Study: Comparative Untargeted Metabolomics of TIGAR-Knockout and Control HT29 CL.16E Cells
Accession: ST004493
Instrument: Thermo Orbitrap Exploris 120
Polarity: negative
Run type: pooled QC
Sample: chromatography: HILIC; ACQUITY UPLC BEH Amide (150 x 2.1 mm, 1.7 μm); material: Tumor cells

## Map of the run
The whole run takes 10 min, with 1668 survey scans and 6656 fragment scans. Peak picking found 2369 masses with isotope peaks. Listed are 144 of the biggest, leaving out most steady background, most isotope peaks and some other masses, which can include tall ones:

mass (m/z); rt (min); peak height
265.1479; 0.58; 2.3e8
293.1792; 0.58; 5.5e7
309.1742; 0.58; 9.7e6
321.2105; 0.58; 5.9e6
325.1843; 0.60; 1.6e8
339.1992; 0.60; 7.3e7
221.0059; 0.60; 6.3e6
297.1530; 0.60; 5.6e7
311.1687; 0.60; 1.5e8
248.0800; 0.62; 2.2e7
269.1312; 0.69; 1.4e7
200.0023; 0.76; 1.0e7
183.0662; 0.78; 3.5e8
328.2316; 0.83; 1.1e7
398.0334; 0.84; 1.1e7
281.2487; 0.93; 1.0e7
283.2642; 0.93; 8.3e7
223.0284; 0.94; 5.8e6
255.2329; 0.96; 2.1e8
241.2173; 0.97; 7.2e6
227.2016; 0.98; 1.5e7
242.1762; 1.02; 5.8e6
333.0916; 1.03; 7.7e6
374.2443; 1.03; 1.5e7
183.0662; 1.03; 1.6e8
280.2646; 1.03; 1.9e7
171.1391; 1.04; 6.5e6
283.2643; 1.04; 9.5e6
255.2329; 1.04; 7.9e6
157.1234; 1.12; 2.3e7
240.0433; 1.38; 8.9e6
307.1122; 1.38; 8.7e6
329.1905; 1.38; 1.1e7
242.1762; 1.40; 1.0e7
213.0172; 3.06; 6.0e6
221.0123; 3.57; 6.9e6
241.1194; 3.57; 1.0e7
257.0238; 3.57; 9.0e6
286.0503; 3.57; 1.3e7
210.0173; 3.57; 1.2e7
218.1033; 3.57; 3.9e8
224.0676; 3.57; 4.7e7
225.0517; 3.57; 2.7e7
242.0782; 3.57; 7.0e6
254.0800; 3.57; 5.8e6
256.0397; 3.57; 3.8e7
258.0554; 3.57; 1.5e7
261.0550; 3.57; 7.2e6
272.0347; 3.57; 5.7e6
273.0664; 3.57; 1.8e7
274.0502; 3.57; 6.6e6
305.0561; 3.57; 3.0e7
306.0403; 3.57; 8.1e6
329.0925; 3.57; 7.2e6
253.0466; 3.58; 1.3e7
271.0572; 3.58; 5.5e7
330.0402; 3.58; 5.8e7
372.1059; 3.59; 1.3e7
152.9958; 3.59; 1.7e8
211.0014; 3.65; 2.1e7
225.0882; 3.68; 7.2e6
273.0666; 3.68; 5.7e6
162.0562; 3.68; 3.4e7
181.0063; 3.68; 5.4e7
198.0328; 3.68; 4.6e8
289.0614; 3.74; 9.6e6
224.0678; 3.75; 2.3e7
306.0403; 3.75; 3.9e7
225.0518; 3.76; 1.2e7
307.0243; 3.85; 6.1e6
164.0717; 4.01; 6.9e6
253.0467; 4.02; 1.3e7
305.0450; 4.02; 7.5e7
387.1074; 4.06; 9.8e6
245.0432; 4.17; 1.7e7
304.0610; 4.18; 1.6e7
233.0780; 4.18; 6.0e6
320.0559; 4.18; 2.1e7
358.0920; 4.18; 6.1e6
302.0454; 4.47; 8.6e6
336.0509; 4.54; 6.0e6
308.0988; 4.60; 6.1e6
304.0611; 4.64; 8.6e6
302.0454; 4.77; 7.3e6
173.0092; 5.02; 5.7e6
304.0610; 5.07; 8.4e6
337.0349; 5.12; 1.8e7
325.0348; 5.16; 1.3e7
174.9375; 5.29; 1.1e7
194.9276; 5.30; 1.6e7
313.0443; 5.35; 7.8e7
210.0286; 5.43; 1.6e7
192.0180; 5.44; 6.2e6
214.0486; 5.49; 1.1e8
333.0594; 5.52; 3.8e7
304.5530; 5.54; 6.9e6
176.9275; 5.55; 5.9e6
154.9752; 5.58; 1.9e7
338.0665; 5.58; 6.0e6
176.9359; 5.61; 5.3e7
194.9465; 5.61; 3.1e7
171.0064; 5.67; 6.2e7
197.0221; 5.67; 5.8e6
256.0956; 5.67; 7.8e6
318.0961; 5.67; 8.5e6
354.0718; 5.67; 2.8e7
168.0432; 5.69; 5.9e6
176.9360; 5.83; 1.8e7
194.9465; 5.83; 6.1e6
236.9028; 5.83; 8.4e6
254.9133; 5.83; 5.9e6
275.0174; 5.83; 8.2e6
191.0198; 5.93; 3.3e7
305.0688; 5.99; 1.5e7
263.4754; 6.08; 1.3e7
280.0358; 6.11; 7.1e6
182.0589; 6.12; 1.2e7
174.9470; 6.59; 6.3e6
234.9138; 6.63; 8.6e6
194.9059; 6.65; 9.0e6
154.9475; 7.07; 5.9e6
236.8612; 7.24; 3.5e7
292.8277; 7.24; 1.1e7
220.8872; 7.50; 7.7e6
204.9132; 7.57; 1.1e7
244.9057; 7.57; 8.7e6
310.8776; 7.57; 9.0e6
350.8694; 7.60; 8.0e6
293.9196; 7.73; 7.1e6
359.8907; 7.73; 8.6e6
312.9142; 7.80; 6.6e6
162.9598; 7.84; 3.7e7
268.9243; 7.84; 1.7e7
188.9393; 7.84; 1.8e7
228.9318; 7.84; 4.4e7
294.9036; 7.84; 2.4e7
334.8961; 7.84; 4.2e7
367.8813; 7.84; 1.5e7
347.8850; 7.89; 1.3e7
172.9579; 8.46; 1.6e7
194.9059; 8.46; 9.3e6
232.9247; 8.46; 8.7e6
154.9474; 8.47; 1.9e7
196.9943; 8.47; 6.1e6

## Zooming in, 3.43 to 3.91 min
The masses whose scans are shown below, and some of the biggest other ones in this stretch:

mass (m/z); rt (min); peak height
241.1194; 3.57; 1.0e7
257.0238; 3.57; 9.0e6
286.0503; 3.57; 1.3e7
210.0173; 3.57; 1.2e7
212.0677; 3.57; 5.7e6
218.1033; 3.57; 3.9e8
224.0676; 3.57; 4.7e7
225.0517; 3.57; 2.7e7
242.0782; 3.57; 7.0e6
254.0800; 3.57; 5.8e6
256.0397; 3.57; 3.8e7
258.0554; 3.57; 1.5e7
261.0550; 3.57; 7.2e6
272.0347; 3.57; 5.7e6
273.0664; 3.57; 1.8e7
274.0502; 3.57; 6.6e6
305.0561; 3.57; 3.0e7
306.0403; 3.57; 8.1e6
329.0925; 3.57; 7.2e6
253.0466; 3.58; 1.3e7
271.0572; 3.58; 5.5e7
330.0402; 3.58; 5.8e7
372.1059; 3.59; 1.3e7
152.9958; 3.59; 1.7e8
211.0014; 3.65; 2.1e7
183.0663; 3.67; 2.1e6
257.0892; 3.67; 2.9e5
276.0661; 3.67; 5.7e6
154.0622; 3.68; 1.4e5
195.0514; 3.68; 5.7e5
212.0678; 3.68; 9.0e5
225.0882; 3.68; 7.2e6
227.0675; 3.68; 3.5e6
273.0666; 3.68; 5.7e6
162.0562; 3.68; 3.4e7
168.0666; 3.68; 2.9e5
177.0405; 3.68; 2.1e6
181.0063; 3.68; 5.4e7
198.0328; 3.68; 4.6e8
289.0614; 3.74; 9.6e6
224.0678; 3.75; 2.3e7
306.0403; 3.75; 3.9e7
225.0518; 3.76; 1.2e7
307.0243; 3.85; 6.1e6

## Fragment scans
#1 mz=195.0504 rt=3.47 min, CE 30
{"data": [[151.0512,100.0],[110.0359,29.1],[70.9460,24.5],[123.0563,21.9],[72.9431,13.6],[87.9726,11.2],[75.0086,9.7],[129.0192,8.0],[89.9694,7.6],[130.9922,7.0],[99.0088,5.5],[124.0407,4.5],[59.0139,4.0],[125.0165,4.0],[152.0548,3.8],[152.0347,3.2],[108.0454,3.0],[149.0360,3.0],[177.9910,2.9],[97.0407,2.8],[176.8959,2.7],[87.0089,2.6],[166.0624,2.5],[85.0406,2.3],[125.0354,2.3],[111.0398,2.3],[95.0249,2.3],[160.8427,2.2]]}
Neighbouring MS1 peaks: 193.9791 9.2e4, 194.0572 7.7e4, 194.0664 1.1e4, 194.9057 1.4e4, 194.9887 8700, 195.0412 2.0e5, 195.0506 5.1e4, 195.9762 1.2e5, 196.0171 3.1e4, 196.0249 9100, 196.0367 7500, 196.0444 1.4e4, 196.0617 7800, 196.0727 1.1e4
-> Ion formula probably C6H11O7-. A better scan would help confirm this. Some main peaks are unassigned, so the spectrum may be mixed. The spectrum may be mixed.

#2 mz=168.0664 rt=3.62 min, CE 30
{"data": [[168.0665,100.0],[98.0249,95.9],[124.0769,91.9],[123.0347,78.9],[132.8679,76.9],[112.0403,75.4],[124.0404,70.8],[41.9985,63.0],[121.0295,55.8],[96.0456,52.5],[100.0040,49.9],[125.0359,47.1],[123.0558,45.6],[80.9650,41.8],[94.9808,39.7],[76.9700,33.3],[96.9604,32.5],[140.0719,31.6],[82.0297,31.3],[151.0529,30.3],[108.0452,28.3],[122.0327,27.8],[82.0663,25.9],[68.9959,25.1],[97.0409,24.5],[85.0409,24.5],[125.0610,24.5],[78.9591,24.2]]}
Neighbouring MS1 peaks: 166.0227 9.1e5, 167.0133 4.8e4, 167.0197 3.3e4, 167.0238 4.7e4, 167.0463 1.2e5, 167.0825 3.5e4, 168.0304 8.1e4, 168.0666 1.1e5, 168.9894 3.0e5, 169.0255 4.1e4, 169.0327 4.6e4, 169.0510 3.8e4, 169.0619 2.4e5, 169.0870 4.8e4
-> Ion formula probably C8H10NO3-. Estimated probability 0.56. The spectrum may be mixed.
Annotated peaks: m/z 41.9985 CNO-; m/z 82.0297 C4H4NO- (loss of C4H6O2); m/z 82.0663 C5H8N- (loss of C3H2O3); m/z 96.0456 C5H6NO- (loss of C3H4O2); m/z 98.0249 C4H4NO2- (loss of C4H6O); m/z 100.0040 C3H2NO3- (loss of C5H8); m/z 108.0452 C6H6NO- (loss of C2H4O2); m/z 112.0403 C5H6NO2- (loss of C3H4O); m/z 121.0295 C7H5O2- (loss of CH5NO); m/z 124.0404 C6H6NO2- (loss of C2H4O); m/z 124.0769 C7H10NO- (loss of CO2); m/z 125.0610 C7H9O2- (loss of HNCO); m/z 140.0719 C7H10NO2- (loss of CO); m/z 168.0665 precursor

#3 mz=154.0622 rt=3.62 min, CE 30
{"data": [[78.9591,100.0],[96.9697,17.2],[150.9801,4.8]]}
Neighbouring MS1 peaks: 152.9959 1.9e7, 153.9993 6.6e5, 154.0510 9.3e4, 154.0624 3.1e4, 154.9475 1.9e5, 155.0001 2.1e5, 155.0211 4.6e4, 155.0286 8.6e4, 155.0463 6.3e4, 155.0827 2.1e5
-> Ion formula C6H8N3O2-; adduct and structure open. A better scan would help confirm this. The spectrum may be mixed.

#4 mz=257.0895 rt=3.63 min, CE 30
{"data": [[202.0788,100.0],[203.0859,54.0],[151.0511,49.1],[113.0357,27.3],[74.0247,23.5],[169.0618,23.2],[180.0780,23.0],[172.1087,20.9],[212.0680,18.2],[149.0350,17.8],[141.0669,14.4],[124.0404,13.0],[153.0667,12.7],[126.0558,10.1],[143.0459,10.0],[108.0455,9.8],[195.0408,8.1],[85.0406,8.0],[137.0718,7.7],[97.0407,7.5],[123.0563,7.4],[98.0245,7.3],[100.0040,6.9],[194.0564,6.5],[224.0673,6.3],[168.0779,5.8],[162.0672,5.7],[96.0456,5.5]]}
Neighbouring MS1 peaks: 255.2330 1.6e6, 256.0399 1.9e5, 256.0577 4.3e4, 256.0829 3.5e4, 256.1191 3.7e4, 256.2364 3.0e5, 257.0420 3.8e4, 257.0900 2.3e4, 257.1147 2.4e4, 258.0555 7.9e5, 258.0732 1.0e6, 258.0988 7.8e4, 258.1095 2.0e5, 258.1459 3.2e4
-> C9H13N4O5-; most likely C9H14N4O5 as [M-H]-. No structure assigned. Estimated probability 0.88. The spectrum may be mixed.
Annotated peaks: m/z 74.0247 C2H4NO2-; m/z 85.0406 C3H5N2O-; m/z 96.0456 C5H6NO-; m/z 97.0407 C4H5N2O-; m/z 98.0245 C4H4NO2-; m/z 100.0040 C3H2NO3-; m/z 108.0455 C6H6NO-; m/z 113.0357 C4H5N2O2-; m/z 123.0563 C6H7N2O-; m/z 124.0404 C6H6NO2-; m/z 126.0558 C6H8NO2-; m/z 137.0718 C7H9N2O-; m/z 141.0669 C6H9N2O2-; m/z 143.0459 C5H7N2O3-; m/z 149.0350 C7H5N2O2-; m/z 151.0511 C7H7N2O2-; m/z 153.0667 C7H9N2O2-; m/z 162.0672 C8H8N3O- (loss of CH5NO4); m/z 168.0779 C7H10N3O2- (loss of C2H3NO3); m/z 169.0618 C7H9N2O3- (loss of C2H4N2O2); m/z 180.0780 C8H10N3O2- (loss of CH3NO3); m/z 194.0564 C8H8N3O3- (loss of CH5NO2); m/z 195.0408 C8H7N2O4- (loss of CH6N2O); m/z 212.0680 C8H10N3O4- (loss of CH3NO)

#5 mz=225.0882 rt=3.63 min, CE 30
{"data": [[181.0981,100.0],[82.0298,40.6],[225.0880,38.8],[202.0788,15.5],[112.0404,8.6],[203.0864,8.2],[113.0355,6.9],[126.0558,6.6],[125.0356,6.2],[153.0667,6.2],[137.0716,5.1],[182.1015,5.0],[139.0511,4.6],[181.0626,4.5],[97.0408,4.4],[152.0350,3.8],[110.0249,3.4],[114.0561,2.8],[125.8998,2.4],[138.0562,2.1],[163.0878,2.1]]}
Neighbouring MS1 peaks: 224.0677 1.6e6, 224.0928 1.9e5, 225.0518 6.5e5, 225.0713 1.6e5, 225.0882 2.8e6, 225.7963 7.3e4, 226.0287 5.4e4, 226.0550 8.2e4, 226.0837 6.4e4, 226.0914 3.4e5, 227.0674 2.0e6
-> [M-H]- of C10H14N2O4; probably PyroGlu-Pro, O=C1CCC(C(=O)N2CCCC2C(=O)O)N1 or a near isomer. Estimated probability 0.82.
Annotated peaks: m/z 82.0298 C4H4NO-; m/z 97.0408 C4H5N2O-; m/z 112.0404 C5H6NO2-; m/z 113.0355 C4H5N2O2-; m/z 125.0356 C5H5N2O2-; m/z 126.0558 C6H8NO2- (loss of C4H5NO2); m/z 137.0716 C7H9N2O- (loss of C3H4O3); m/z 139.0511 C6H7N2O2- (loss of C4H6O2); m/z 153.0667 C7H9N2O2- (loss of C3H4O2); m/z 181.0626 C8H9N2O3- (loss of C2H4O); m/z 181.0981 C9H13N2O2- (loss of CO2); m/z 225.0880 precursor

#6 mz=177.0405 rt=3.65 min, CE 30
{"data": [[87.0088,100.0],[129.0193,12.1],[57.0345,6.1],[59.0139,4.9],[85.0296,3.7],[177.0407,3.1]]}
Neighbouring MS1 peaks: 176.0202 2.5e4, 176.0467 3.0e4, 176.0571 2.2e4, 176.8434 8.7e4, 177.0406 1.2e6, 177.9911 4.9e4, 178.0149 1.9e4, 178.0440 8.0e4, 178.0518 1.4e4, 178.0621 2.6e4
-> [M-H]- of 2-keto-3-deoxy-d-gluconic acid (C6H10O6); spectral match. O=C(O)C(=O)CC(O)C(O)CO.
Annotated peaks: m/z 57.0345 C3H5O-; m/z 59.0139 C2H3O2- acetate or sugar cross-ring ion; m/z 85.0296 C4H5O2- (loss of C2H4O4); m/z 87.0088 C3H3O3- (loss of C3H6O3); m/z 129.0193 C5H5O4- (loss of CH4O2); m/z 177.0407 precursor

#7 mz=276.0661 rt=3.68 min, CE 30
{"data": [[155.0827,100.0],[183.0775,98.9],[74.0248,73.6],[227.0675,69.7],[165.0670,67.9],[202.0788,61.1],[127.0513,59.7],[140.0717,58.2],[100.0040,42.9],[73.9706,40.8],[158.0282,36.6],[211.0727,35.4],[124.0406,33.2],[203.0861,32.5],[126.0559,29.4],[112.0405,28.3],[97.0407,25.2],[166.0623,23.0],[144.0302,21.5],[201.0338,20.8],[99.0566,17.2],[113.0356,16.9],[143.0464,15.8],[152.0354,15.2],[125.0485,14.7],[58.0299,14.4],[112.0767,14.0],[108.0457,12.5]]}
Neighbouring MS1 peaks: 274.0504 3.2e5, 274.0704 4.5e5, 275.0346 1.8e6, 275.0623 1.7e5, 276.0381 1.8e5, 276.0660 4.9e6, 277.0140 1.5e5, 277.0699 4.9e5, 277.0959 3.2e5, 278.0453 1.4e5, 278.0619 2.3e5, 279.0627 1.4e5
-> C9H14N3O5S-; most likely C9H15N3O5S as [M-H]-. No structure assigned. Estimated probability 0.97. Likely class: Carboxylic acids and derivatives.
Annotated peaks: m/z 58.0299 C2H4NO-; m/z 73.9706 CNOS-; m/z 74.0248 C2H4NO2-; m/z 97.0407 C4H5N2O-; m/z 99.0566 C4H7N2O-; m/z 100.0040 C3H2NO3-; m/z 108.0457 C6H6NO-; m/z 112.0405 C5H6NO2-; m/z 112.0767 C6H10NO-; m/z 113.0356 C4H5N2O2-; m/z 124.0406 C6H6NO2-; m/z 125.0485 C6H7NO2-•; m/z 126.0559 C6H8NO2-; m/z 127.0513 C5H7N2O2-; m/z 140.0717 C7H10NO2-; m/z 143.0464 C5H7N2O3-; m/z 144.0302 C5H6NO4-; m/z 152.0354 C7H6NO3-; m/z 155.0827 C7H11N2O2-; m/z 158.0282 C6H8NO2S-; m/z 165.0670 C8H9N2O2-; m/z 166.0623 C7H8N3O2-; m/z 183.0775 C8H11N2O3- (loss of CH3NO2S); m/z 201.0338 C7H9N2O3S- (loss of C2H5NO2); m/z 211.0727 C9H11N2O4- (loss of H3NOS); m/z 227.0675 C9H11N2O5- (loss of H3NS)

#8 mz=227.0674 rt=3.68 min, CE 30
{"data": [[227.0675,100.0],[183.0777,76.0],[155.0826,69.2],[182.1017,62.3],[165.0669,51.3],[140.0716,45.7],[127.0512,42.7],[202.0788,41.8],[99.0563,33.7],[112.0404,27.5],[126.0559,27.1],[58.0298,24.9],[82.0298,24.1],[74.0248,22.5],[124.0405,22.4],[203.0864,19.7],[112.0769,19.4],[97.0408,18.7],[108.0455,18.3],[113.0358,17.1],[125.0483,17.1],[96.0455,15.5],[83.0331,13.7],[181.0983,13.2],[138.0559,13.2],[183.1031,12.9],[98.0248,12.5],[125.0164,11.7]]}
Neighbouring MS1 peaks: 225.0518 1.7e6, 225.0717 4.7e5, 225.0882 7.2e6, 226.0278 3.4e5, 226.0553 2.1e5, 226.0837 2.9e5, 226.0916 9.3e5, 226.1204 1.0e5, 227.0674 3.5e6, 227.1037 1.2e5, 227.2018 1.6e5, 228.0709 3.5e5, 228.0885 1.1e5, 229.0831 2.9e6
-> Appears at about the same time as scan 7, which has this ion among its fragments, so it may be a piece formed before the scan. From this scan alone: Ion formula C9H11N2O5-; adduct and structure open. Estimated probability 0.99.
Annotated peaks: m/z 58.0298 C2H4NO-; m/z 74.0248 C2H4NO2-; m/z 82.0298 C4H4NO-; m/z 96.0455 C5H6NO-; m/z 97.0408 C4H5N2O-; m/z 98.0248 C4H4NO2-; m/z 99.0563 C4H7N2O-; m/z 108.0455 C6H6NO-; m/z 112.0404 C5H6NO2-; m/z 112.0769 C6H10NO-; m/z 113.0358 C4H5N2O2-; m/z 124.0405 C6H6NO2-; m/z 125.0483 C6H7NO2-•; m/z 126.0559 C6H8NO2-; m/z 127.0512 C5H7N2O2-; m/z 138.0559 C7H8NO2- (loss of C2H3NO3); m/z 140.0716 C7H10NO2- (loss of C2HNO3); m/z 155.0826 C7H11N2O2- (loss of C2O3); m/z 165.0669 C8H9N2O2- (loss of CH2O3); m/z 183.0777 C8H11N2O3- (loss of CO2); m/z 227.0675 precursor

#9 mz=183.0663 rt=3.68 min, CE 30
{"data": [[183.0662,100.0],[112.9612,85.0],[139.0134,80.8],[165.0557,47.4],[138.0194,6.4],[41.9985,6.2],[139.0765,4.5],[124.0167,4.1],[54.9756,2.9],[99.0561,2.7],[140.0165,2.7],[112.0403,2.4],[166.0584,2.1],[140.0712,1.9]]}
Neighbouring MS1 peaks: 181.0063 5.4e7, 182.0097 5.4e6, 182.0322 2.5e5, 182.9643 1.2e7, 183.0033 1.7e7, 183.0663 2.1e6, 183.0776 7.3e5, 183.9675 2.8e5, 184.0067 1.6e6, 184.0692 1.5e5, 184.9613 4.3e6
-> Ion formula probably C9H11O4-. The spectrum may be mixed.

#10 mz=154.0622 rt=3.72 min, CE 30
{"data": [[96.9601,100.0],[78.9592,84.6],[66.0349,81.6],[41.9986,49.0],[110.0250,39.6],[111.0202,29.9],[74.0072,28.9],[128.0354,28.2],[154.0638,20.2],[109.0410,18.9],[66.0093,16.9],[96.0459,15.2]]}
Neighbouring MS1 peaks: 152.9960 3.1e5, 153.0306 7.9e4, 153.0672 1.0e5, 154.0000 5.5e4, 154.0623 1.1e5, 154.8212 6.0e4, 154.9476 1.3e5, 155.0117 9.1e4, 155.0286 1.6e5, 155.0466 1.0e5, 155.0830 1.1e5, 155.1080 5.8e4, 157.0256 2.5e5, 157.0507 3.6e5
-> Ion formula C6H8N3O2-; adduct and structure open. Estimated probability 0.96. The spectrum may be mixed.
Annotated peaks: m/z 41.9986 CNO-; m/z 66.0349 C4H4N- (loss of C2H4N2O2); m/z 96.0459 C5H6NO- (loss of CH2N2O); m/z 109.0410 C5H5N2O- (loss of CH3NO); m/z 110.0250 C5H4NO2- (loss of CH4N2); m/z 111.0202 C4H3N2O2- (loss of C2H5N); m/z 154.0638 precursor

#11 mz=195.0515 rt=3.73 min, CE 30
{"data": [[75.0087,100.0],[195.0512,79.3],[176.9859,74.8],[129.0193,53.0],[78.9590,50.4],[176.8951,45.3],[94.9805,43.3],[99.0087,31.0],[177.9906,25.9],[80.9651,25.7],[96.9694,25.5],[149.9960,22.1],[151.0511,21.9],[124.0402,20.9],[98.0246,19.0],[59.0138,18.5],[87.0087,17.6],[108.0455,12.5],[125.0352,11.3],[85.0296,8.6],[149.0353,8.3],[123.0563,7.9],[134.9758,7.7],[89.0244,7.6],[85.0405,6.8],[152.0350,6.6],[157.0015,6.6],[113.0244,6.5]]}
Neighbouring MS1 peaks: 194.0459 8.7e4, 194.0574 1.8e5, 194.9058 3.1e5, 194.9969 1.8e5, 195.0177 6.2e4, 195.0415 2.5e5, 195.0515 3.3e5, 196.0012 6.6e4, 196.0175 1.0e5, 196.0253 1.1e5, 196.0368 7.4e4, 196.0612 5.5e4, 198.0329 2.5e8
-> [M-H]- of C6H12O7; a weak lead is Gluconic acid, O=C(O)C(O)C(O)C(O)C(O)CO or something close to it. The spectrum may be mixed.

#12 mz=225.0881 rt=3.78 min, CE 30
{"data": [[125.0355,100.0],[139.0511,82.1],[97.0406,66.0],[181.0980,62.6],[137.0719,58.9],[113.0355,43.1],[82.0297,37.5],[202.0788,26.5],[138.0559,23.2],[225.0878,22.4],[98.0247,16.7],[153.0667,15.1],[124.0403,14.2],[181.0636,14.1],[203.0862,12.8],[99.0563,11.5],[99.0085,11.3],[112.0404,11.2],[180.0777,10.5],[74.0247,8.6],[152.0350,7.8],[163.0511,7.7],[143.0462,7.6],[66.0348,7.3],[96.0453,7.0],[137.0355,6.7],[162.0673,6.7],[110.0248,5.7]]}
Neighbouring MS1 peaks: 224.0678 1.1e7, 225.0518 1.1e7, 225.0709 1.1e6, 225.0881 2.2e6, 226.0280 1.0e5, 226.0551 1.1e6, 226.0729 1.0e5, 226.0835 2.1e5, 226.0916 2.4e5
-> C10H13N2O4-; most likely C10H14N2O4 as [M-H]-. No structure assigned. Estimated probability 0.98.
Annotated peaks: m/z 66.0348 C4H4N-; m/z 74.0247 C2H4NO2-; m/z 82.0297 C4H4NO-; m/z 96.0453 C5H6NO-; m/z 97.0406 C4H5N2O-; m/z 98.0247 C4H4NO2-; m/z 99.0085 C4H3O3-; m/z 99.0563 C4H7N2O-; m/z 110.0248 C5H4NO2-; m/z 112.0404 C5H6NO2-; m/z 113.0355 C4H5N2O2-; m/z 124.0403 C6H6NO2-; m/z 125.0355 C5H5N2O2-; m/z 137.0355 C6H5N2O2- (loss of C4H8O2); m/z 137.0719 C7H9N2O- (loss of C3H4O3); m/z 138.0559 C7H8NO2- (loss of C3H5NO2); m/z 139.0511 C6H7N2O2- (loss of C4H6O2); m/z 143.0462 C5H7N2O3- (loss of C5H6O); m/z 152.0350 C7H6NO3- (loss of C3H7NO); m/z 153.0667 C7H9N2O2- (loss of C3H4O2); m/z 163.0511 C8H7N2O2- (loss of C2H6O2); m/z 181.0980 C9H13N2O2- (loss of CO2); m/z 225.0878 precursor

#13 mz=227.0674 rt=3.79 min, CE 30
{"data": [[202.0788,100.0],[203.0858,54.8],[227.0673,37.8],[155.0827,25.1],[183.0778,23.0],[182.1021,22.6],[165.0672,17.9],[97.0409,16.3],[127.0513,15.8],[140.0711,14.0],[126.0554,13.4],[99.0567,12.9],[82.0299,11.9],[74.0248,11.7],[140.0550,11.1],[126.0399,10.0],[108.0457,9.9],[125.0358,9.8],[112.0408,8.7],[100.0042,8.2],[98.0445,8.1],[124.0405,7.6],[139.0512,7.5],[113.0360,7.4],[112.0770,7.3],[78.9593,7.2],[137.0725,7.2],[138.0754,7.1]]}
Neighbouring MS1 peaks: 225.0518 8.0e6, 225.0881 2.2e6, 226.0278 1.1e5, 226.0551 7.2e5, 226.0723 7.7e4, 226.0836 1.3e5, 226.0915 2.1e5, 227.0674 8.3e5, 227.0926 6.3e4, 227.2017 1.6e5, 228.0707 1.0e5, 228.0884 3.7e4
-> Appears at about the same time as scan 7, which has this ion among its fragments, so it may be a piece broken off in the ion source. From this scan alone: Ion formula C9H11N2O5-; adduct and structure open. A better scan would help confirm this.

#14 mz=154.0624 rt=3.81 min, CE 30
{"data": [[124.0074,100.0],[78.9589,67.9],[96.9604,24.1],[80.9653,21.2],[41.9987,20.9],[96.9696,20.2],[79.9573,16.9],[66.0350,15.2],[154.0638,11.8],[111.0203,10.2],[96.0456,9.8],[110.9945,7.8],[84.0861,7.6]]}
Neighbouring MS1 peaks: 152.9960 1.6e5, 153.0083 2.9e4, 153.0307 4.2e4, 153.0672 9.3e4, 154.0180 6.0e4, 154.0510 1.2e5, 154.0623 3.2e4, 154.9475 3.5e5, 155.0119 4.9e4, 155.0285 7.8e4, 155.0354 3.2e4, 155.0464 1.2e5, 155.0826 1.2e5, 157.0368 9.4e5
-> Ion formula C6H8N3O2-; adduct and structure open. A better scan would help confirm this. Some main peaks are unassigned, so the spectrum may be mixed. The spectrum may be mixed.

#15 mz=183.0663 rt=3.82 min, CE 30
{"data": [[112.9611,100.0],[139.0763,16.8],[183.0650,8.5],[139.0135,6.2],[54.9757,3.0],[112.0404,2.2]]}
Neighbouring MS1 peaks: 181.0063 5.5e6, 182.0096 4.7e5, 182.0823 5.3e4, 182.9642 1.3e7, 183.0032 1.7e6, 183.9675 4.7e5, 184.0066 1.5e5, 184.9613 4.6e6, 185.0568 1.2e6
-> Ion formula probably C9H11O4-. Some main peaks are unassigned, so the spectrum may be mixed. The spectrum may be mixed.

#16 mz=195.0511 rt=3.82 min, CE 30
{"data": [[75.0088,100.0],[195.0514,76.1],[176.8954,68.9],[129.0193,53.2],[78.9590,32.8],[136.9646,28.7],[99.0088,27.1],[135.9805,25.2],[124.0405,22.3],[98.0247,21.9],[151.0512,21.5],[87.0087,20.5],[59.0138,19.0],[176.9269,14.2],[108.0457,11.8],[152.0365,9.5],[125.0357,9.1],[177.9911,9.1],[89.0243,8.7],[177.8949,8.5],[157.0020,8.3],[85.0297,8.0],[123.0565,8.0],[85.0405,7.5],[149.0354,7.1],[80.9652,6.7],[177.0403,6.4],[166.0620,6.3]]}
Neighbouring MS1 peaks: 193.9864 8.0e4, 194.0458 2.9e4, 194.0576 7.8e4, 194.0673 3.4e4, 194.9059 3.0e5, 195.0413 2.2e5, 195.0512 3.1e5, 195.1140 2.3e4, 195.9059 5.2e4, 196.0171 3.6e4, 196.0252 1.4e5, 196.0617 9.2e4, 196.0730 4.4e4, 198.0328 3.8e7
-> [M-H]- of C6H12O7; a weak lead is Gluconic acid, O=C(O)C(O)C(O)C(O)C(O)CO or something close to it. The spectrum may be mixed.

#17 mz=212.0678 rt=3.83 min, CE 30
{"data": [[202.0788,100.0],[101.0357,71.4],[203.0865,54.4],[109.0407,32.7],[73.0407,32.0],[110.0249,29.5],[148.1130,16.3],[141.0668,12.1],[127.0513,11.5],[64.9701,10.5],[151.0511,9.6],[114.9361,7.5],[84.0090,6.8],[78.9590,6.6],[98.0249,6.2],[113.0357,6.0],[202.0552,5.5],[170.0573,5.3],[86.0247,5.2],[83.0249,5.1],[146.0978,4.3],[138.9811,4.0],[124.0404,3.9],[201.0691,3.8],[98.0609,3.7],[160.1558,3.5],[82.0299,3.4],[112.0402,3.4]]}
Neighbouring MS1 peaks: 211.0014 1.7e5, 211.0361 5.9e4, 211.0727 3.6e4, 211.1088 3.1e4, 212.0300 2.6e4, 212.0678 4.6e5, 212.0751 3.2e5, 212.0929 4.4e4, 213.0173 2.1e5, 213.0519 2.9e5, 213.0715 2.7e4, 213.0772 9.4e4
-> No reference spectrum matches. Formula: undetermined. Low-mass fragments fit 170.0573 C6H8N3O3-, 141.0668 C6H9N2O2-, 127.0513 C5H7N2O2-, 113.0357 C4H5N2O2-, 110.0249 C5H4NO2-, 109.0407 C5H5N2O-, 101.0357 C3H5N2O2-, 98.0249 C4H4NO2-, 86.0247 C3H4NO2-, 84.0090 C3H2NO2-, 83.0249 C3H3N2O-, 73.0407 C2H5N2O-.

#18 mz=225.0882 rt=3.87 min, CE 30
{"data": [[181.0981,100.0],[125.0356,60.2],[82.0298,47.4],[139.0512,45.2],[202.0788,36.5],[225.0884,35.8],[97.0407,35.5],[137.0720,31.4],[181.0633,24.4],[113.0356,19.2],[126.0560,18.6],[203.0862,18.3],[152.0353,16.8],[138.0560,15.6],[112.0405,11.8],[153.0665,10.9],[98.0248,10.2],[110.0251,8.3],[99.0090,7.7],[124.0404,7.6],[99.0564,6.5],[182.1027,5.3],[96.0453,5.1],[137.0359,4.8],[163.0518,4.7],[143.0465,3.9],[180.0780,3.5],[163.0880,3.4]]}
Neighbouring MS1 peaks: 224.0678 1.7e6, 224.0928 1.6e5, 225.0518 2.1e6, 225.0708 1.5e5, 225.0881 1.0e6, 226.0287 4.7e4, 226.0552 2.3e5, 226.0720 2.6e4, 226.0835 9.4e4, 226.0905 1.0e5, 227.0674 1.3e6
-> C10H13N2O4-; most likely C10H14N2O4 as [M-H]-. No structure assigned. Estimated probability 0.98.
Annotated peaks: m/z 82.0298 C4H4NO-; m/z 96.0453 C5H6NO-; m/z 97.0407 C4H5N2O-; m/z 98.0248 C4H4NO2-; m/z 99.0090 C4H3O3-; m/z 99.0564 C4H7N2O-; m/z 110.0251 C5H4NO2-; m/z 112.0405 C5H6NO2-; m/z 113.0356 C4H5N2O2-; m/z 124.0404 C6H6NO2-; m/z 125.0356 C5H5N2O2-; m/z 126.0560 C6H8NO2- (loss of C4H5NO2); m/z 137.0359 C6H5N2O2- (loss of C4H8O2); m/z 137.0720 C7H9N2O- (loss of C3H4O3); m/z 138.0560 C7H8NO2- (loss of C3H5NO2); m/z 139.0512 C6H7N2O2- (loss of C4H6O2); m/z 152.0353 C7H6NO3- (loss of C3H7NO); m/z 153.0665 C7H9N2O2- (loss of C3H4O2); m/z 163.0518 C8H7N2O2- (loss of C2H6O2); m/z 181.0981 C9H13N2O2- (loss of CO2); m/z 225.0884 precursor

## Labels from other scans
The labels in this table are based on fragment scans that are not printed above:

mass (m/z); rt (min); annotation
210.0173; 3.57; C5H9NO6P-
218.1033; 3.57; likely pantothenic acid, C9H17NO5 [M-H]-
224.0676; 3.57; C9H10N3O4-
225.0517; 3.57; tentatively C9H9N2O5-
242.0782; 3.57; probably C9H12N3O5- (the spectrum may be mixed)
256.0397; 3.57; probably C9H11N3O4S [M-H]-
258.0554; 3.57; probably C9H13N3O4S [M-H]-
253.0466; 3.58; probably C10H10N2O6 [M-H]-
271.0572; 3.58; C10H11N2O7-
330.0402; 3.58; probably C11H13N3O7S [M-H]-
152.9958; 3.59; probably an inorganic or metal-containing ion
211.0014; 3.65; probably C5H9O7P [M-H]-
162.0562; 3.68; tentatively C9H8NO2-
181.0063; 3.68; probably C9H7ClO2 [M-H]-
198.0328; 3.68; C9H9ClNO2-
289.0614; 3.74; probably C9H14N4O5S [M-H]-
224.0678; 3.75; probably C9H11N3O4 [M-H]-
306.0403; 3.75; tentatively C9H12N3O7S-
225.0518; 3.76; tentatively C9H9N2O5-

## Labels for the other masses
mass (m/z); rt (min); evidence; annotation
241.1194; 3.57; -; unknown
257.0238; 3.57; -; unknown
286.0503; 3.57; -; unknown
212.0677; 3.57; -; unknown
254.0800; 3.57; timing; probably [M+Cl]- of the molecule that gives 218.1033 (likely pantothenic acid)
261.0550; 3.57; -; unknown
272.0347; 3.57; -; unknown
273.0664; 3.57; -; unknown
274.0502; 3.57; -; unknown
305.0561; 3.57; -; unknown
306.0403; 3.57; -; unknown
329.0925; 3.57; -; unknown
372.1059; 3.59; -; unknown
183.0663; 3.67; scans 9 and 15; tentatively C9H11O4- (the spectrum may be mixed)
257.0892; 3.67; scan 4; probably C9H14N4O5 [M-H]- (the spectrum may be mixed)
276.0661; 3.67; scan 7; probably C9H15N3O5S [M-H]-
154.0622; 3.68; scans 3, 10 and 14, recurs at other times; probably C6H8N3O2- (the spectrum may be mixed) (perhaps background, or a peak's tail)
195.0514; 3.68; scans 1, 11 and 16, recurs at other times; tentatively Gluconic acid or an isomer, C6H12O7 [M-H]- (the spectrum may be mixed) (perhaps background, or a peak's tail)
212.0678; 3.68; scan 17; unknown
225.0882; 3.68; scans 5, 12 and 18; likely PyroGlu-Pro or an isomer, C10H14N2O4 [M-H]-
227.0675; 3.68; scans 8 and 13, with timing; C9H11N2O5-, probably an in-source fragment of the molecule that gives 276.0661 (C9H15N3O5S)
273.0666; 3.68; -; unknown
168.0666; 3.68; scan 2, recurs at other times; tentatively C8H10NO3- (the spectrum may be mixed) (perhaps background, or a peak's tail)
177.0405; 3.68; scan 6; putatively 2-keto-3-deoxy-d-gluconic acid, C6H10O6 [M-H]-
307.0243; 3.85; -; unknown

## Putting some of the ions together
- At 3.57 min, 2 masses probably come from one molecule, likely pantothenic acid (C9H17NO5): 218.1033 [M-H]- and 254.0800 [M+Cl]-.
- At 3.67 min, 2 masses probably come from one molecule, C9H15N3O5S: 276.0661 [M-H]- and 227.0675 fragment.